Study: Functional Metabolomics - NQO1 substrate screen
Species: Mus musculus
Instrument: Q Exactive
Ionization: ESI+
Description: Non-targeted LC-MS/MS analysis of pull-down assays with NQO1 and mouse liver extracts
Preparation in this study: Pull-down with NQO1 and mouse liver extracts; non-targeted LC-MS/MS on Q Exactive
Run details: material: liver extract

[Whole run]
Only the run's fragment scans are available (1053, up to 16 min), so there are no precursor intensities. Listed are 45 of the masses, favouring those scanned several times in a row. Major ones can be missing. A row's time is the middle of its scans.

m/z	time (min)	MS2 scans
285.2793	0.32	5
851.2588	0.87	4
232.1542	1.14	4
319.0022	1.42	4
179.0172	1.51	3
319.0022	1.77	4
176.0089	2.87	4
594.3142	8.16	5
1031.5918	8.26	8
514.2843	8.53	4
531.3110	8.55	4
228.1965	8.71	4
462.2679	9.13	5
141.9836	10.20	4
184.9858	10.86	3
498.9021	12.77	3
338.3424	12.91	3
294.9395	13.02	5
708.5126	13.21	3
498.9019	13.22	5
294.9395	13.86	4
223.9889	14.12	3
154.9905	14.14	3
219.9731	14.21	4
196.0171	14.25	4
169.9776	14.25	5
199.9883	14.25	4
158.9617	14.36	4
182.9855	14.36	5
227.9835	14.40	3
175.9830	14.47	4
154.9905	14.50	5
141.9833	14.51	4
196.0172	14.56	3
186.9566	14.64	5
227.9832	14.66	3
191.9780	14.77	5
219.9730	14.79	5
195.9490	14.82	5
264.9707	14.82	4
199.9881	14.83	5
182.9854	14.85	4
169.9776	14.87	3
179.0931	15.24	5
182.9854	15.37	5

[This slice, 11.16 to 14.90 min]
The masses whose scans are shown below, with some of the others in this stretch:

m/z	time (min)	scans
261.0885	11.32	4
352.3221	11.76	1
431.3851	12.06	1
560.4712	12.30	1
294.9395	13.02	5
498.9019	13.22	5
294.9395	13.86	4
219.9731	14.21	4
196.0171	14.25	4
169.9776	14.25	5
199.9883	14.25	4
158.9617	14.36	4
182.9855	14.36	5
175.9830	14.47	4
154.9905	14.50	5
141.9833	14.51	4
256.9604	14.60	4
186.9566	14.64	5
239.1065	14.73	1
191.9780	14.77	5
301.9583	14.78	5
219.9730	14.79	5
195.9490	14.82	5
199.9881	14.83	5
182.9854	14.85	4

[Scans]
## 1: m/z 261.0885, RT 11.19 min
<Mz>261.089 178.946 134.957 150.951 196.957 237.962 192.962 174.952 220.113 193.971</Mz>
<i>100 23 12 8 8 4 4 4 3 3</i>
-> Likely inorganic or metal-containing ion. (p = 0.80)

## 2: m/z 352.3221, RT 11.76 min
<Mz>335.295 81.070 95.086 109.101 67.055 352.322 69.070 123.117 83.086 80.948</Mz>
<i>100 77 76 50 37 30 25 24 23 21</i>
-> Tentatively the lipid FA 22:3 (C22H38O2, [M+NH4]+). (p = 0.53).
Peaks:
67.055 C5H7+
69.070 C5H9+
81.070 C6H9+
83.086 C6H11+
95.086 C7H11+
109.101 C8H13+
123.117 C9H15+
335.295 C22H39O2+ (loss of NH3)
352.322 C22H42NO2+ precursor

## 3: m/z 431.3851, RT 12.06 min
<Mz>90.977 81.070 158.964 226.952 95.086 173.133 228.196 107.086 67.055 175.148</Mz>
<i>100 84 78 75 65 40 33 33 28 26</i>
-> No formula scored well. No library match.

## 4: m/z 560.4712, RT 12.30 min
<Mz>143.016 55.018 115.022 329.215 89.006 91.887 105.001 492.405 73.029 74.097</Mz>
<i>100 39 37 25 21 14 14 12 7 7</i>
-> Tentatively dodecyl 3-(3-oxo-3-tetradecoxypropyl)sulfanylpropanoate, CCCCCCCCCCCCCCOC(=O)CCSCCC(=O)OCCCCCCCCCCCC or a related isomer (C32H62O4S, [M+NH4]+). (p = 0.69).
Peaks:
55.018 C3H3O+
73.029 C3H5O2+
89.006 C3H5OS+
105.001 C3H5O2S+
115.022 C5H7OS+
143.016 C6H7O2S+

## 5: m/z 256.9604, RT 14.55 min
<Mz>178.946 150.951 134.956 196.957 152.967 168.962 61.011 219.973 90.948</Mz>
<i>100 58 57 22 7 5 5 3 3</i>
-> Likely inorganic or metal-containing ion. (p = 0.80)

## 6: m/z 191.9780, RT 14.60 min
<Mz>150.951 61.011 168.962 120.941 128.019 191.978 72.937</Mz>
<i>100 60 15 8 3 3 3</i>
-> Likely inorganic or metal-containing ion. (p = 0.80)

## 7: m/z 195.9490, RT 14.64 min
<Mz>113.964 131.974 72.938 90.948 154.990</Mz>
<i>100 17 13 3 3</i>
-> Likely inorganic or metal-containing ion. (p = 0.80)

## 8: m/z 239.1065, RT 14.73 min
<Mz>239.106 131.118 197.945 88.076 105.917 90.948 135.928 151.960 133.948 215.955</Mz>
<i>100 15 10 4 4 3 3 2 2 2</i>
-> Tentatively 4-(2-Hydroxyethyl)-1-piperazineethanesulfonic acid, O=S(=O)(O)CCN1CCN(CCO)CC1 (C8H18N2O4S, [M+H]+).

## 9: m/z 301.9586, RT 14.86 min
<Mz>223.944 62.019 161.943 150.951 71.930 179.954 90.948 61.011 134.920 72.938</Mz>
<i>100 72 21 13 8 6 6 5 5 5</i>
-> Likely inorganic or metal-containing ion. (p = 0.80)

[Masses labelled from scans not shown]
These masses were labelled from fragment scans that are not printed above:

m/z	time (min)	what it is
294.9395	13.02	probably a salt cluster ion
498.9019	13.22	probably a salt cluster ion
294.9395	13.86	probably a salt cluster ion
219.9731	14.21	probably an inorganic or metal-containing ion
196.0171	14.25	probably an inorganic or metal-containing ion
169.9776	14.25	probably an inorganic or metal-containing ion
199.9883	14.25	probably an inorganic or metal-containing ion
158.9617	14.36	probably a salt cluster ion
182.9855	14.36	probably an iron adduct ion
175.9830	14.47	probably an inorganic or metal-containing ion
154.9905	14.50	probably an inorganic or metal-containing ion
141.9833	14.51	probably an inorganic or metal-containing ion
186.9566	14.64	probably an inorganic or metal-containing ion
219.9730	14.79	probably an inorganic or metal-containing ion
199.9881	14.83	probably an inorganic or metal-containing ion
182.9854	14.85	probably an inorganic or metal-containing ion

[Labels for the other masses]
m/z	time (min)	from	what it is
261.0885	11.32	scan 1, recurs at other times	probably an inorganic or metal-containing ion (perhaps background, or a peak's tail)
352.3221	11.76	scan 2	tentatively FA 22:3, C22H38O2 [M+NH4]+
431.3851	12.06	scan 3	unknown
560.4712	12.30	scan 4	tentatively dodecyl 3-(3-oxo-3-tetradecoxypropyl)sulfanylpropanoate or an isomer, C32H62O4S [M+NH4]+, usually a lab contaminant
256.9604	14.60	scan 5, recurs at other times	probably an inorganic or metal-containing ion (perhaps background, or a peak's tail)
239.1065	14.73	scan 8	tentatively 4-(2-Hydroxyethyl)-1-piperazineethanesulfonic acid, C8H18N2O4S [M+H]+, usually a lab contaminant
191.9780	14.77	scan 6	probably an inorganic or metal-containing ion
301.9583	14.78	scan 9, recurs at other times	probably an inorganic or metal-containing ion (perhaps background, or a peak's tail)
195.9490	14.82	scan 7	probably an inorganic or metal-containing ion